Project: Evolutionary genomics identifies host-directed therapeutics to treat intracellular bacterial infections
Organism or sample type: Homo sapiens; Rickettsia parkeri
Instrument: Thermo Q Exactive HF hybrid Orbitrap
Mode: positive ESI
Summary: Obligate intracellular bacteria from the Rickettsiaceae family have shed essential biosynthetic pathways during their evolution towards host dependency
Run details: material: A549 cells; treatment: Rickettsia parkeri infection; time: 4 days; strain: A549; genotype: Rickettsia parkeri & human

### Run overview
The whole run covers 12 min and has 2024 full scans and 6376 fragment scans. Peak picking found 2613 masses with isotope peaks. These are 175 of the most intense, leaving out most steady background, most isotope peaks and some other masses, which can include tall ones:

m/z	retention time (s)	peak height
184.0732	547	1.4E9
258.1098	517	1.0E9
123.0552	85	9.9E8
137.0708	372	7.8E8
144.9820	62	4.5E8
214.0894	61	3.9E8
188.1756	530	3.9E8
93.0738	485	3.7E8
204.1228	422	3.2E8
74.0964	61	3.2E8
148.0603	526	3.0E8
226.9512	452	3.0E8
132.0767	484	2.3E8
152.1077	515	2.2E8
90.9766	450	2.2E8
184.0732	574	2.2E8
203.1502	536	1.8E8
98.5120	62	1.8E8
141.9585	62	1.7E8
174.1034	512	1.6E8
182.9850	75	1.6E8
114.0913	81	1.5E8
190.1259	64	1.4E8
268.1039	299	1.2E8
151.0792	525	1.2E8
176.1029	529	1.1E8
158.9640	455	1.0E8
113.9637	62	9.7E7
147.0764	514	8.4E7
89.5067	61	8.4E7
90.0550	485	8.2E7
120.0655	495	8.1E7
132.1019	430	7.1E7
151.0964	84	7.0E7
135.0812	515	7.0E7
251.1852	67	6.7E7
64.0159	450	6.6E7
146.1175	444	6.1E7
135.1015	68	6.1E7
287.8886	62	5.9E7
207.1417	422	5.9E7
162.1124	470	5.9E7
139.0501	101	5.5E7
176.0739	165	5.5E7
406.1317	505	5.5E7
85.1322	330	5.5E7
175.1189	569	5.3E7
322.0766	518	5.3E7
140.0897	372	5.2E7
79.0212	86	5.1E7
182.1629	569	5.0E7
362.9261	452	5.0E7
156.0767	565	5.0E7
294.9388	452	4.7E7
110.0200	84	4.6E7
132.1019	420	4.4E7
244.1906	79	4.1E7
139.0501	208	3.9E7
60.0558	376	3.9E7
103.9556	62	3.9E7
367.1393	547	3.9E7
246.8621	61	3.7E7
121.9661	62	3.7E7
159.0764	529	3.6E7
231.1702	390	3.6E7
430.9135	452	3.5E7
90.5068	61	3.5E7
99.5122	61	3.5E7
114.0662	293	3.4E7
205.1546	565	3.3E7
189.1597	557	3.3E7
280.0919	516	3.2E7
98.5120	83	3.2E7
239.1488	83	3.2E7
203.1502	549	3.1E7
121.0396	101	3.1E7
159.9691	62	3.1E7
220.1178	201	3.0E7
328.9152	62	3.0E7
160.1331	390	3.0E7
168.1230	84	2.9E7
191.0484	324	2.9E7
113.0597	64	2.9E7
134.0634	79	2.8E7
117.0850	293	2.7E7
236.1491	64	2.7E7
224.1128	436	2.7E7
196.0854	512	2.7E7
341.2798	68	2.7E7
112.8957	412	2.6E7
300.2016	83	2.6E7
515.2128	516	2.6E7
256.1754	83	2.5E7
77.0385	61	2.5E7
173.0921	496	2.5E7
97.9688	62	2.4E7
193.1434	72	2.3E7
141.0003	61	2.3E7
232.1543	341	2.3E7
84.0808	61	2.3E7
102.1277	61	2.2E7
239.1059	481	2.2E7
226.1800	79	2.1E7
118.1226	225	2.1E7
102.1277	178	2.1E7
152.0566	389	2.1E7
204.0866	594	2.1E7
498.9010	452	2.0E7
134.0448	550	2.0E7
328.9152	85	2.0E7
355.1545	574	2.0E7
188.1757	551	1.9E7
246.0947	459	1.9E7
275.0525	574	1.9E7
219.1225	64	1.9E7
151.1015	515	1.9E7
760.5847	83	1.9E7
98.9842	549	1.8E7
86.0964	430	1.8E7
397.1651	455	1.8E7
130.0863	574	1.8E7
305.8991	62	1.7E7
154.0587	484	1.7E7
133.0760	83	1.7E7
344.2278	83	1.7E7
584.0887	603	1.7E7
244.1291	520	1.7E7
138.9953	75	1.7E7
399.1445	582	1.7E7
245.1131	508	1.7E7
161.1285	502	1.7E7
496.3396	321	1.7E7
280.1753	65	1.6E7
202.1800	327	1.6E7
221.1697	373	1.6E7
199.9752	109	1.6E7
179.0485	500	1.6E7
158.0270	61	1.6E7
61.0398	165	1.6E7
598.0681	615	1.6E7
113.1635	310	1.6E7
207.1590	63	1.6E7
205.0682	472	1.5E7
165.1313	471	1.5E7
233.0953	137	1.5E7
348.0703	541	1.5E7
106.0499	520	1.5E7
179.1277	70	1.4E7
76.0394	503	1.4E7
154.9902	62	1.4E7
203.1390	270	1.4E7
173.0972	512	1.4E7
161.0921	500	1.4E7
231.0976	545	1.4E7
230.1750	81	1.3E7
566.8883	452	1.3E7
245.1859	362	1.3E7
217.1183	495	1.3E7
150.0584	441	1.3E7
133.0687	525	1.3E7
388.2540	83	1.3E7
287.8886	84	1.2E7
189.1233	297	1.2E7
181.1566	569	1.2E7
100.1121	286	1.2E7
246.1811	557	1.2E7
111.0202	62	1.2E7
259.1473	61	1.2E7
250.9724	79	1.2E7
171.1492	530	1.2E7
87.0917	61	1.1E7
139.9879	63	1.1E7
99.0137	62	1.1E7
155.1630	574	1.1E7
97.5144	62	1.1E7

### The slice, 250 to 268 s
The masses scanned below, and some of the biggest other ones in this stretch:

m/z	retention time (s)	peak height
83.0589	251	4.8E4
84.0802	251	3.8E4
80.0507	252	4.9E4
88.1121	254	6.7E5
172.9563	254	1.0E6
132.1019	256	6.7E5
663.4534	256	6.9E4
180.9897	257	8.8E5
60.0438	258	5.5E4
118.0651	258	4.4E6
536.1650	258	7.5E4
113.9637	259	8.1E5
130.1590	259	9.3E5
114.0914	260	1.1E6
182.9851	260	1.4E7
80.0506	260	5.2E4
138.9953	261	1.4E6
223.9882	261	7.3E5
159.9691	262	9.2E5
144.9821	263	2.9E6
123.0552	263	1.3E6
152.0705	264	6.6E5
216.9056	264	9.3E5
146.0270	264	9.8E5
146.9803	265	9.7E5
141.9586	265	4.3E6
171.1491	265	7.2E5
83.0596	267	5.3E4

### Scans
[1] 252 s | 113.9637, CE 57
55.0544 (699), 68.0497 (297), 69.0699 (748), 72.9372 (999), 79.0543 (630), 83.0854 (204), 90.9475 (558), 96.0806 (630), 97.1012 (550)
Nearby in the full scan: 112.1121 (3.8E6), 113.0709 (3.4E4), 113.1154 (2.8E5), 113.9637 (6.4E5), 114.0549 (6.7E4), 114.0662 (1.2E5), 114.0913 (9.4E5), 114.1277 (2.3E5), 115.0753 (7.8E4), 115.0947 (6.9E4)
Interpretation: Probably not a sample metabolite as such: iron adduct ion, FeC2H4NO+. This scan alone may not settle the call. The spectrum may be mixed.

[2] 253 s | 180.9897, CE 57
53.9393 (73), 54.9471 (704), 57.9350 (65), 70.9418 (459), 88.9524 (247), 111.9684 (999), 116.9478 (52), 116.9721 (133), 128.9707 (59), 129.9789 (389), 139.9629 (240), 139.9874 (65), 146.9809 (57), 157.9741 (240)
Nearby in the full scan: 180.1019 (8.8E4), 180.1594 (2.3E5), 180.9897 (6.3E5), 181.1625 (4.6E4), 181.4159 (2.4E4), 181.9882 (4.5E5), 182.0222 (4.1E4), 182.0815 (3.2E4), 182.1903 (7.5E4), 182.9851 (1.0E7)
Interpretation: Reads as inorganic or metal-containing ion.

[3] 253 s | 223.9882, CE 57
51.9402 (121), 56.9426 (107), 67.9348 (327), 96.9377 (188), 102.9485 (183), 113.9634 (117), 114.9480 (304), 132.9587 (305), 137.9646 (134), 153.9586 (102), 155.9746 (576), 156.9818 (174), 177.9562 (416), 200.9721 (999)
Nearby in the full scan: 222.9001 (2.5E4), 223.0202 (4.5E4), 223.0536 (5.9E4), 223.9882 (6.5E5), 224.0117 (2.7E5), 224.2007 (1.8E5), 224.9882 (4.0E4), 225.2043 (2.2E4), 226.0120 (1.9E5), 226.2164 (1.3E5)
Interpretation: Reads as inorganic or metal-containing ion.

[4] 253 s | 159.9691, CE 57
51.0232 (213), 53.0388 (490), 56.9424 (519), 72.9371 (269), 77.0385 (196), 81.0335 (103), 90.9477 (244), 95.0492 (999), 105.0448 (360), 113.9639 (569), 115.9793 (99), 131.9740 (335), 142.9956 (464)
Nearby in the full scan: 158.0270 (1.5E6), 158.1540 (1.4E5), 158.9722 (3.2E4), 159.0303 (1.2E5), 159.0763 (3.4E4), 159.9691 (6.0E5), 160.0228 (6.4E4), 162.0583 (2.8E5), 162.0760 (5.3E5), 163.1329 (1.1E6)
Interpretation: Probably not a sample metabolite as such: iron adduct ion, FeC3H6NO3+.

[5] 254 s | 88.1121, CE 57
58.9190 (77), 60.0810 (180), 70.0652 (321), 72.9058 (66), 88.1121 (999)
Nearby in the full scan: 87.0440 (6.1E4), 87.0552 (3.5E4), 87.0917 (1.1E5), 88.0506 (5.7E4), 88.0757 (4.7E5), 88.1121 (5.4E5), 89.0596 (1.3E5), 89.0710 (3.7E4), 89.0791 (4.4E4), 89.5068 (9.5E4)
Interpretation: The ion is C5H14N+. This scan alone may not settle the call. The spectrum may be mixed.

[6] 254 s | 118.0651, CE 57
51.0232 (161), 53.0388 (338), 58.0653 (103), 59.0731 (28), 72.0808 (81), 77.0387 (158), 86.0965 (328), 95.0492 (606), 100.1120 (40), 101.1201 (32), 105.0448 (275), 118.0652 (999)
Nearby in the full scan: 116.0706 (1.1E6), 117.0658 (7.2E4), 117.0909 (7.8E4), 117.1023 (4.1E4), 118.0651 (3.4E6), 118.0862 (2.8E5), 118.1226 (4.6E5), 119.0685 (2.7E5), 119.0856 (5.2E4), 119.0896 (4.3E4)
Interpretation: The ion is C8H8N+.

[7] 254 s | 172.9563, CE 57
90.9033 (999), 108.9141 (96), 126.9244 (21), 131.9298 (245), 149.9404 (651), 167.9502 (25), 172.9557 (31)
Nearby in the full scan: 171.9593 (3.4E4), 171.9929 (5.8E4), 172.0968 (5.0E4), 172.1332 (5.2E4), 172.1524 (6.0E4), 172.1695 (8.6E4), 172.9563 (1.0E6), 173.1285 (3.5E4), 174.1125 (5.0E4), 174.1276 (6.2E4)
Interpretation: Reads as inorganic or metal-containing ion.

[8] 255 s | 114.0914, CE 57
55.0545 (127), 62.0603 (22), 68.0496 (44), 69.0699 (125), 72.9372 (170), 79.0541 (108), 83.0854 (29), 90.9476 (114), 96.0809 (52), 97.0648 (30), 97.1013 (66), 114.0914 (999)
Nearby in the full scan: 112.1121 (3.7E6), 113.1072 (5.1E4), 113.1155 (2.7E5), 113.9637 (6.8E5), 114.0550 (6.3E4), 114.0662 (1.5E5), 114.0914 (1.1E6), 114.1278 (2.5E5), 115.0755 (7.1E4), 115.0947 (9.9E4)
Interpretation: The ion is C6H12NO+. The spectrum may be mixed.
Peaks:
- m/z 114.0914 C6H12NO+ precursor
- m/z 97.0648 C6H9O+ (loss of NH3)
- m/z 96.0809 C6H10N+ (loss of H2O)
- m/z 79.0541 C6H7+ (loss of H2O + NH3)
- m/z 69.0699 C5H9+ (loss of CH3NO)
- m/z 68.0496 C4H6N+ (loss of C2H6O)
- m/z 62.0603 C2H8NO+ (loss of C4H4)
- m/z 55.0545 C4H7+ (loss of C2H5NO)

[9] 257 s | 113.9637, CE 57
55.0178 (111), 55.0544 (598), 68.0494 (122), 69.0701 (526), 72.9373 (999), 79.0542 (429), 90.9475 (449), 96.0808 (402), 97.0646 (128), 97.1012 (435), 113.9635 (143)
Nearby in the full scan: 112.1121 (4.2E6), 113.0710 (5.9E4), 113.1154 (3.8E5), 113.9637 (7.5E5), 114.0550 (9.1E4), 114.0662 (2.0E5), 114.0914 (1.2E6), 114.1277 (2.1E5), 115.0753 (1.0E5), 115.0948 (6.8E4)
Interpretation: Probably not a sample metabolite as such: iron adduct ion, FeC2H4NO+. The spectrum may be mixed.

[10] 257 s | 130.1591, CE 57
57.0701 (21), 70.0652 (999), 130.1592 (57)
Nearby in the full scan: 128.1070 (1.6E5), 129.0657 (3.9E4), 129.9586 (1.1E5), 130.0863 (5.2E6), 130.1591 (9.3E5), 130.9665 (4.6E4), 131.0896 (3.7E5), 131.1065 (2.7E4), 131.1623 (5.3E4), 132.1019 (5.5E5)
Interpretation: The ion is C8H20N+. The spectrum may be mixed.

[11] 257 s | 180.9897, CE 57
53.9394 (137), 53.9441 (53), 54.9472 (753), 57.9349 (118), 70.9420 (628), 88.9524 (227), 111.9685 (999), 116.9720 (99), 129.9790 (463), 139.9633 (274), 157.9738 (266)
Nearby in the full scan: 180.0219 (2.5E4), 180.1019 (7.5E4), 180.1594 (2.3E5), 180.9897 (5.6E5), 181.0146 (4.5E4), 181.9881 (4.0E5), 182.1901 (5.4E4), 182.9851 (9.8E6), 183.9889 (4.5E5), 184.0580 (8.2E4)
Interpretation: Reads as inorganic or metal-containing ion.

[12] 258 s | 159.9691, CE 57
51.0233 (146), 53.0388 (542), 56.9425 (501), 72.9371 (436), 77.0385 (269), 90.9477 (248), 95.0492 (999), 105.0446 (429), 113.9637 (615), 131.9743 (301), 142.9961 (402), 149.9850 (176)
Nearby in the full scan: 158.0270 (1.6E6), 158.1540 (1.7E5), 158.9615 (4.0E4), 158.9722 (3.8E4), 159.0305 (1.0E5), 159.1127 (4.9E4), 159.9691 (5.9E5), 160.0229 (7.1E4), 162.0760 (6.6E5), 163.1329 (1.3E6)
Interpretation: Probably not a sample metabolite as such: iron adduct ion, FeC3H6NO3+.

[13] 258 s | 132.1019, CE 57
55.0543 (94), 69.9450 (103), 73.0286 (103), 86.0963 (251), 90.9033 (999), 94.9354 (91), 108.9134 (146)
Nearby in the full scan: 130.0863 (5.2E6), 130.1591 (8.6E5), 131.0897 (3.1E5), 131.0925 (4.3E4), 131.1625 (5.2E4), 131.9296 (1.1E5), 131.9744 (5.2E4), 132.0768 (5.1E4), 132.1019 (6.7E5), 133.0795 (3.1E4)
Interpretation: C6H14NO2+; most likely C6H13NO2 as [M+H]+. No structure assigned. Much of the strong signal is not assigned to this ion.

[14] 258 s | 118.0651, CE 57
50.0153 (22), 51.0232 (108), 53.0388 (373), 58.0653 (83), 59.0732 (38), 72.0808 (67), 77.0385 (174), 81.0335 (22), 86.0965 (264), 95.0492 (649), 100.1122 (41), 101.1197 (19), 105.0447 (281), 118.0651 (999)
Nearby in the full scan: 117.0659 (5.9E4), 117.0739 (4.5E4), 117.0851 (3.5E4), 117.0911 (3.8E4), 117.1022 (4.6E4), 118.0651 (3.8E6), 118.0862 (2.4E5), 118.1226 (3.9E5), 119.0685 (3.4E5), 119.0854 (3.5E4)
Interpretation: The ion is C8H8N+.

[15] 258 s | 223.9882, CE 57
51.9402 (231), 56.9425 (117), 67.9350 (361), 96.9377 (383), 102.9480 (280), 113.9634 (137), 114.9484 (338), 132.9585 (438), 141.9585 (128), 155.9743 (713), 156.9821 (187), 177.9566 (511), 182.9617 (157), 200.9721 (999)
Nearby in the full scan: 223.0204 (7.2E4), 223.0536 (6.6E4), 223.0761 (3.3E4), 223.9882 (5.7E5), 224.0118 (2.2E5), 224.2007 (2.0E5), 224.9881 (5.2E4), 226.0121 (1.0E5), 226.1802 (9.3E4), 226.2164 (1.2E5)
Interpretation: Reads as inorganic or metal-containing ion.

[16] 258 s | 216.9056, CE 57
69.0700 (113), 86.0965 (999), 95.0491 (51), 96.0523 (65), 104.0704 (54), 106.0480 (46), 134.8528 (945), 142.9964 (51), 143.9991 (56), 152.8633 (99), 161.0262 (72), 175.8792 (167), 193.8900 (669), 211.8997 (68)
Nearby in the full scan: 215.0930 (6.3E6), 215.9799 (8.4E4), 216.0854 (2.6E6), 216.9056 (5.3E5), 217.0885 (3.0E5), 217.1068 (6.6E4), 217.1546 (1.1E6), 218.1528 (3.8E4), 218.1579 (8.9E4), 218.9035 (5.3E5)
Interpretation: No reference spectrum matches. Formula: undetermined. The spectrum may be mixed.

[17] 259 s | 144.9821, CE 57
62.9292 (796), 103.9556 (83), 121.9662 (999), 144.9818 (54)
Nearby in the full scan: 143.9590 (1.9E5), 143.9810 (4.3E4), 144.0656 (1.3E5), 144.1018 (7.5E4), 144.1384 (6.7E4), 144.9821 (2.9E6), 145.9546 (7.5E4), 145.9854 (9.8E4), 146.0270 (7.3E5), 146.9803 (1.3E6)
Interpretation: Reads as inorganic or metal-containing ion.

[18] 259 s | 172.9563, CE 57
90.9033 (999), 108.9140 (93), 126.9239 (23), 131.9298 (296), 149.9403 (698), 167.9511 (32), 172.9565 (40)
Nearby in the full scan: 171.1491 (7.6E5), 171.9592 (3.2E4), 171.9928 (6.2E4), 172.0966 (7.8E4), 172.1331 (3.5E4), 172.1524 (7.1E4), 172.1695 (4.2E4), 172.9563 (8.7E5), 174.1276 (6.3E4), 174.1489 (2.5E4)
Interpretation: Reads as inorganic or metal-containing ion.

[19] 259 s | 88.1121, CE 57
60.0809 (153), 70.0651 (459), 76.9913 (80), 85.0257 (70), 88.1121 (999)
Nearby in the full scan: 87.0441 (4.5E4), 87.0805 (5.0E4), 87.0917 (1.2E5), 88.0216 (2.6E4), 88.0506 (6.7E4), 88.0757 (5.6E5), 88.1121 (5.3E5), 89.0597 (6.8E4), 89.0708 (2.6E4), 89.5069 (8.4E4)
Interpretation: The ion is C5H14N+. This scan alone may not settle the call. The spectrum may be mixed.

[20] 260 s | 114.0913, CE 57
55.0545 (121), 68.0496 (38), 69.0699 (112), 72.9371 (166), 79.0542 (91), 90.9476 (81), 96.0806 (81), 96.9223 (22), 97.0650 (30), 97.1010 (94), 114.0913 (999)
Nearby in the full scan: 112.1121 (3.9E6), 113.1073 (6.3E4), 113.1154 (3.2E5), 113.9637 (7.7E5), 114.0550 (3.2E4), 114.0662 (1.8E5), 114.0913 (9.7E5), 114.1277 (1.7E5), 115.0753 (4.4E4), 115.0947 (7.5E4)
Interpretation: The ion is C6H12NO+. The spectrum may be mixed.
Peaks:
- m/z 114.0913 C6H12NO+ precursor
- m/z 97.0650 C6H9O+ (loss of NH3)
- m/z 96.0806 C6H10N+ (loss of H2O)
- m/z 79.0542 C6H7+ (loss of H2O + NH3)
- m/z 69.0699 C5H9+ (loss of CH3NO)
- m/z 68.0496 C4H6N+ (loss of C2H6O)
- m/z 55.0545 C4H7+ (loss of C2H5NO)

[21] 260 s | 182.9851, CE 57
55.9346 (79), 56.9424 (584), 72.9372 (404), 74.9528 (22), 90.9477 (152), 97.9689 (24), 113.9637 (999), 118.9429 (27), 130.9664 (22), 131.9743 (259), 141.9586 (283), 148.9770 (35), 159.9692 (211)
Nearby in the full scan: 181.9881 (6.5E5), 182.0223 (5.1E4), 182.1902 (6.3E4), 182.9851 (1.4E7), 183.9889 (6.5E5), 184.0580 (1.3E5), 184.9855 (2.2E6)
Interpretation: Reads as inorganic or metal-containing ion.

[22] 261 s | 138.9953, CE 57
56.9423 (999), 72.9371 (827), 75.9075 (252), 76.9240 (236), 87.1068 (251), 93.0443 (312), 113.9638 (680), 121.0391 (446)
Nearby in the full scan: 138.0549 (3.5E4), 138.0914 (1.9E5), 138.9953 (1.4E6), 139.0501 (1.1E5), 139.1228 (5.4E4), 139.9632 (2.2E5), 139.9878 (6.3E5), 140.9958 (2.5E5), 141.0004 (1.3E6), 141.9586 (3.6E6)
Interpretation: Reads as inorganic or metal-containing ion.

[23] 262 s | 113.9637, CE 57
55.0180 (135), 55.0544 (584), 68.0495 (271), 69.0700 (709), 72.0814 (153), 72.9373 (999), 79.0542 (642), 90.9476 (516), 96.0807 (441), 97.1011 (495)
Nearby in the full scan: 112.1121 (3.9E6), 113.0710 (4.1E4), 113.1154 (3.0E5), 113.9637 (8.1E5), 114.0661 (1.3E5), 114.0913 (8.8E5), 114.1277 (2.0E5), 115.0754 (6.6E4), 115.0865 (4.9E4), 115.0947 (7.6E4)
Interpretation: Probably not a sample metabolite as such: iron adduct ion, FeC2H4NO+. This scan alone may not settle the call. The spectrum may be mixed.

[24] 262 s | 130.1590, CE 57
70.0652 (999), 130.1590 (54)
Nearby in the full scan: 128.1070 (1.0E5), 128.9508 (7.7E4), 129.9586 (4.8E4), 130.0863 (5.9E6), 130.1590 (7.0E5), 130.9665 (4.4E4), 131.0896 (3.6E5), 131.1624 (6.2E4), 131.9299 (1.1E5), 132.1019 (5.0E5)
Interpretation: The ion is C8H20N+. The spectrum may be mixed.

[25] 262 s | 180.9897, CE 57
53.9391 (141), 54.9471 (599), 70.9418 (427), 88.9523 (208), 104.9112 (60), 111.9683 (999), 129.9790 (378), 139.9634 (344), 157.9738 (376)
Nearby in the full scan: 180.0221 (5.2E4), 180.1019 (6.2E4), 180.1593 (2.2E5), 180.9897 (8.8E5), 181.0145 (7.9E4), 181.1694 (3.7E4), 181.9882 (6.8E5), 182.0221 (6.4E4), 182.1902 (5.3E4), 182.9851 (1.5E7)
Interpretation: Reads as inorganic or metal-containing ion.

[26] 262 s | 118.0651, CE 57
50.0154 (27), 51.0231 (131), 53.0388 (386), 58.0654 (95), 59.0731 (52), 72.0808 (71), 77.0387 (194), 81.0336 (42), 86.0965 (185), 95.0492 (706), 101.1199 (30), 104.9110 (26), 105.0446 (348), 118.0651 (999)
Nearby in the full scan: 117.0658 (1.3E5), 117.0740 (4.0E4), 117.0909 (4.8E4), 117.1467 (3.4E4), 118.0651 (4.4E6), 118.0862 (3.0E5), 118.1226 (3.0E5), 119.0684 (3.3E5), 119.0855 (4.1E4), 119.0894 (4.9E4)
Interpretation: The ion is C8H8N+.

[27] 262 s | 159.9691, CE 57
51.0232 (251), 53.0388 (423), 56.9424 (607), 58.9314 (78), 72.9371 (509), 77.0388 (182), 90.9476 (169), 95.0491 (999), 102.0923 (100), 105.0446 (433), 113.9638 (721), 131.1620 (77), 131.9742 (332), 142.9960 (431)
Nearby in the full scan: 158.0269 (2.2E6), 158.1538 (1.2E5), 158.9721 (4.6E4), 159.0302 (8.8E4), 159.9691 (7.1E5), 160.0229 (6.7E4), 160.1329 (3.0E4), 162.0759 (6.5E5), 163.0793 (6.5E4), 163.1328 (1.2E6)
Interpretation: Probably not a sample metabolite as such: iron adduct ion, FeC3H6NO3+.

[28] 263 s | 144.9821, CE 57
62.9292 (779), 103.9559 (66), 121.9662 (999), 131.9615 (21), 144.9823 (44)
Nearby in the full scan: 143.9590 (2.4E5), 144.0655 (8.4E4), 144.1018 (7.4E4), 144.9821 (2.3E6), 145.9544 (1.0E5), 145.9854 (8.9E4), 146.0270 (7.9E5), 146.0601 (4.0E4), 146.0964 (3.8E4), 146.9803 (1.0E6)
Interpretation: Reads as inorganic or metal-containing ion.

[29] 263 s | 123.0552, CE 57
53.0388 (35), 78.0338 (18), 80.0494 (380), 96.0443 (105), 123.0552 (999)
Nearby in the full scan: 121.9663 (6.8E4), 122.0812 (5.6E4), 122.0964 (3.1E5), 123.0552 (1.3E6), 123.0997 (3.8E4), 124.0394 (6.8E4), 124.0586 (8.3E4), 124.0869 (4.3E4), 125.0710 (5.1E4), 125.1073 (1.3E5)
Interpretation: Likely Nicotinamide, NC(=O)c1cccnc1 (C6H6N2O, [M+H]+). Likely class: Pyridines and derivatives.
Ranked candidates for C6H6N2O [M+H]+:
- Nicotinamide, NC(=O)c1cccnc1 (0.88)
- other (0.12)
Peaks:
- m/z 123.0552 C6H7N2O+ precursor
- m/z 96.0443 C5H6NO+ (loss of HCN)
- m/z 80.0494 C5H6N+ (loss of HNCO)
- m/z 78.0338 C5H4N+ (loss of CH3NO)
- m/z 53.0388 C4H5+ (loss of C2H2N2O)

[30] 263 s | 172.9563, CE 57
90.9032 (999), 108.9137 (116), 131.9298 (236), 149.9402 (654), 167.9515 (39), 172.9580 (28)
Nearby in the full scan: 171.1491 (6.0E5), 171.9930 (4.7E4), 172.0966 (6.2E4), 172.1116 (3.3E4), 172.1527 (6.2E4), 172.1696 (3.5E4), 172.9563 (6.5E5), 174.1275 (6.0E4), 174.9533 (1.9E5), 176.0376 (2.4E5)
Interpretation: Reads as inorganic or metal-containing ion.

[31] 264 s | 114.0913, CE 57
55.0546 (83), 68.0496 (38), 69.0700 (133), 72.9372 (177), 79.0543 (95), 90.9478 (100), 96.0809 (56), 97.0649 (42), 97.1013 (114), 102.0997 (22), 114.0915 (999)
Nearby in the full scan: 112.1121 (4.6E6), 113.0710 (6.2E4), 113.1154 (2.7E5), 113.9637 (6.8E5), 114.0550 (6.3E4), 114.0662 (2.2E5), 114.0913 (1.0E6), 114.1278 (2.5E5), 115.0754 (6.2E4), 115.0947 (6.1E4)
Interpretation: The ion is C6H12NO+. The spectrum may be mixed.
Peaks:
- m/z 114.0915 C6H12NO+ precursor
- m/z 97.0649 C6H9O+ (loss of NH3)
- m/z 96.0809 C6H10N+ (loss of H2O)
- m/z 79.0543 C6H7+ (loss of H2O + NH3)
- m/z 69.0700 C5H9+ (loss of CH3NO)
- m/z 68.0496 C4H6N+ (loss of C2H6O)
- m/z 55.0546 C4H7+ (loss of C2H5NO)

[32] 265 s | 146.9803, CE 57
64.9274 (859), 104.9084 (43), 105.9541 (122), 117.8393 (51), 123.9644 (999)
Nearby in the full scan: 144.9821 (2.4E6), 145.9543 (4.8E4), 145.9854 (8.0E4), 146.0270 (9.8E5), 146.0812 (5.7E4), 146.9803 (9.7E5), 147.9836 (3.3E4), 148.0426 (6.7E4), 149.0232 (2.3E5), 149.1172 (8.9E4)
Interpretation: Reads as inorganic or metal-containing ion.

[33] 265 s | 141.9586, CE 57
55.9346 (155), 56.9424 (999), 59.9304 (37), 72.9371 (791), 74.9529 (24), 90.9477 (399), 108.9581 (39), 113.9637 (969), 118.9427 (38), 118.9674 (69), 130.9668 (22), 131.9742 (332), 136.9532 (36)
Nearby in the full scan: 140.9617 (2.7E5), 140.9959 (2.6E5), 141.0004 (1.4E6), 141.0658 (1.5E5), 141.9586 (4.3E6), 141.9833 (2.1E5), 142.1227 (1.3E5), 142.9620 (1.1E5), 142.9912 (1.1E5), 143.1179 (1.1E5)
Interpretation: Reads as inorganic or metal-containing ion.

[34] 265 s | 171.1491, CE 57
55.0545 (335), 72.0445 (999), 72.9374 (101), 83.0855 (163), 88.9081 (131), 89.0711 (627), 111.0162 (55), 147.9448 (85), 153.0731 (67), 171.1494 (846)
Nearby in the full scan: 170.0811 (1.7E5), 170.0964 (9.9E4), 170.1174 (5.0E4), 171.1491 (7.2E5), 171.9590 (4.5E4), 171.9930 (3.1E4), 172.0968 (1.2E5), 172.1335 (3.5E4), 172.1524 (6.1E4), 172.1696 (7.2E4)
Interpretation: Likely 3-Cyclohexyl-1,1-dimethylurea, CN(C)C(=O)NC1CCCCC1 (C9H18N2O, [M+H]+).
Ranked candidates for C9H18N2O [M+H]+:
- 3-Cyclohexyl-1,1-dimethylurea, CN(C)C(=O)NC1CCCCC1 (0.71)
- other (0.29)
Peaks:
- m/z 171.1494 C9H19N2O+ precursor
- m/z 89.0711 C3H9N2O+ (loss of C6H10)
- m/z 83.0855 C6H11+ (piece *C1CCCCC1)
- m/z 72.0445 C3H6NO+ (loss of C6H13N)
- m/z 55.0545 C4H7+ (loss of C5H12N2O)

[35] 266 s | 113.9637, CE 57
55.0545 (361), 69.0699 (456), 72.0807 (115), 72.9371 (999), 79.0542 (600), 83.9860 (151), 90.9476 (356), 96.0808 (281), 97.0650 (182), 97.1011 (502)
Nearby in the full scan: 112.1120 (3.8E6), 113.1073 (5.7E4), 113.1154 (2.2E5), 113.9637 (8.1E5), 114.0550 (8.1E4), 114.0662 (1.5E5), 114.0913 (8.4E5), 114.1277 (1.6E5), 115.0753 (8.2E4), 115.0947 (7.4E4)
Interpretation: Probably not a sample metabolite as such: iron adduct ion, FeC2H4NO+. This scan alone may not settle the call. The spectrum may be mixed.

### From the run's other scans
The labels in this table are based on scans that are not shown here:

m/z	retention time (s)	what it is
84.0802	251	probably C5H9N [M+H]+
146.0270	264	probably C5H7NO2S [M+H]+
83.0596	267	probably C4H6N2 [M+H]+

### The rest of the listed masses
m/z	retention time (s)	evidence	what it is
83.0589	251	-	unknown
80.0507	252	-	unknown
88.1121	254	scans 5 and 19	probably C5H14N+ (the spectrum may be mixed)
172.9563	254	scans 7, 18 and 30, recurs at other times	probably an inorganic or metal-containing ion (perhaps background, or a peak's tail)
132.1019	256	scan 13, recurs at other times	probably C6H13NO2 [M+H]+ (the spectrum may be mixed) (perhaps background, or a peak's tail)
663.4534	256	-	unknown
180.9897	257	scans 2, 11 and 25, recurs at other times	probably an inorganic or metal-containing ion (perhaps background, or a peak's tail)
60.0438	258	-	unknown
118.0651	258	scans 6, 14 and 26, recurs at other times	probably C8H8N+ (perhaps background, or a peak's tail)
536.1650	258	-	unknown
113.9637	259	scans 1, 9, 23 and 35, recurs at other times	probably an iron adduct ion (perhaps background, or a peak's tail)
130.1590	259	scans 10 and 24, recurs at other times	probably C8H20N+ (the spectrum may be mixed) (perhaps background, or a peak's tail)
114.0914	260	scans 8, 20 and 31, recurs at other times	C6H12NO+ (the spectrum may be mixed) (perhaps background, or a peak's tail)
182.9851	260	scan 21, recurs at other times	probably an inorganic or metal-containing ion (perhaps background, or a peak's tail)
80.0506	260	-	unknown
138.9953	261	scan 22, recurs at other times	probably an inorganic or metal-containing ion (perhaps background, or a peak's tail)
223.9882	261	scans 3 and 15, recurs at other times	probably an inorganic or metal-containing ion (perhaps background, or a peak's tail)
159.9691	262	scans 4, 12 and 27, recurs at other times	probably an iron adduct ion (perhaps background, or a peak's tail)
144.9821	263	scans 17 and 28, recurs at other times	probably an inorganic or metal-containing ion (perhaps background, or a peak's tail)
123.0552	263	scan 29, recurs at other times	likely Nicotinamide, C6H6N2O [M+H]+ (perhaps background, or a peak's tail)
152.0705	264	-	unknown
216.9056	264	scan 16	unknown
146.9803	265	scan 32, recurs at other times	probably an inorganic or metal-containing ion (perhaps background, or a peak's tail)
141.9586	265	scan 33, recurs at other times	probably an inorganic or metal-containing ion (perhaps background, or a peak's tail)
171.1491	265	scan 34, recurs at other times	likely 3-Cyclohexyl-1,1-dimethylurea, C9H18N2O [M+H]+ (perhaps background, or a peak's tail)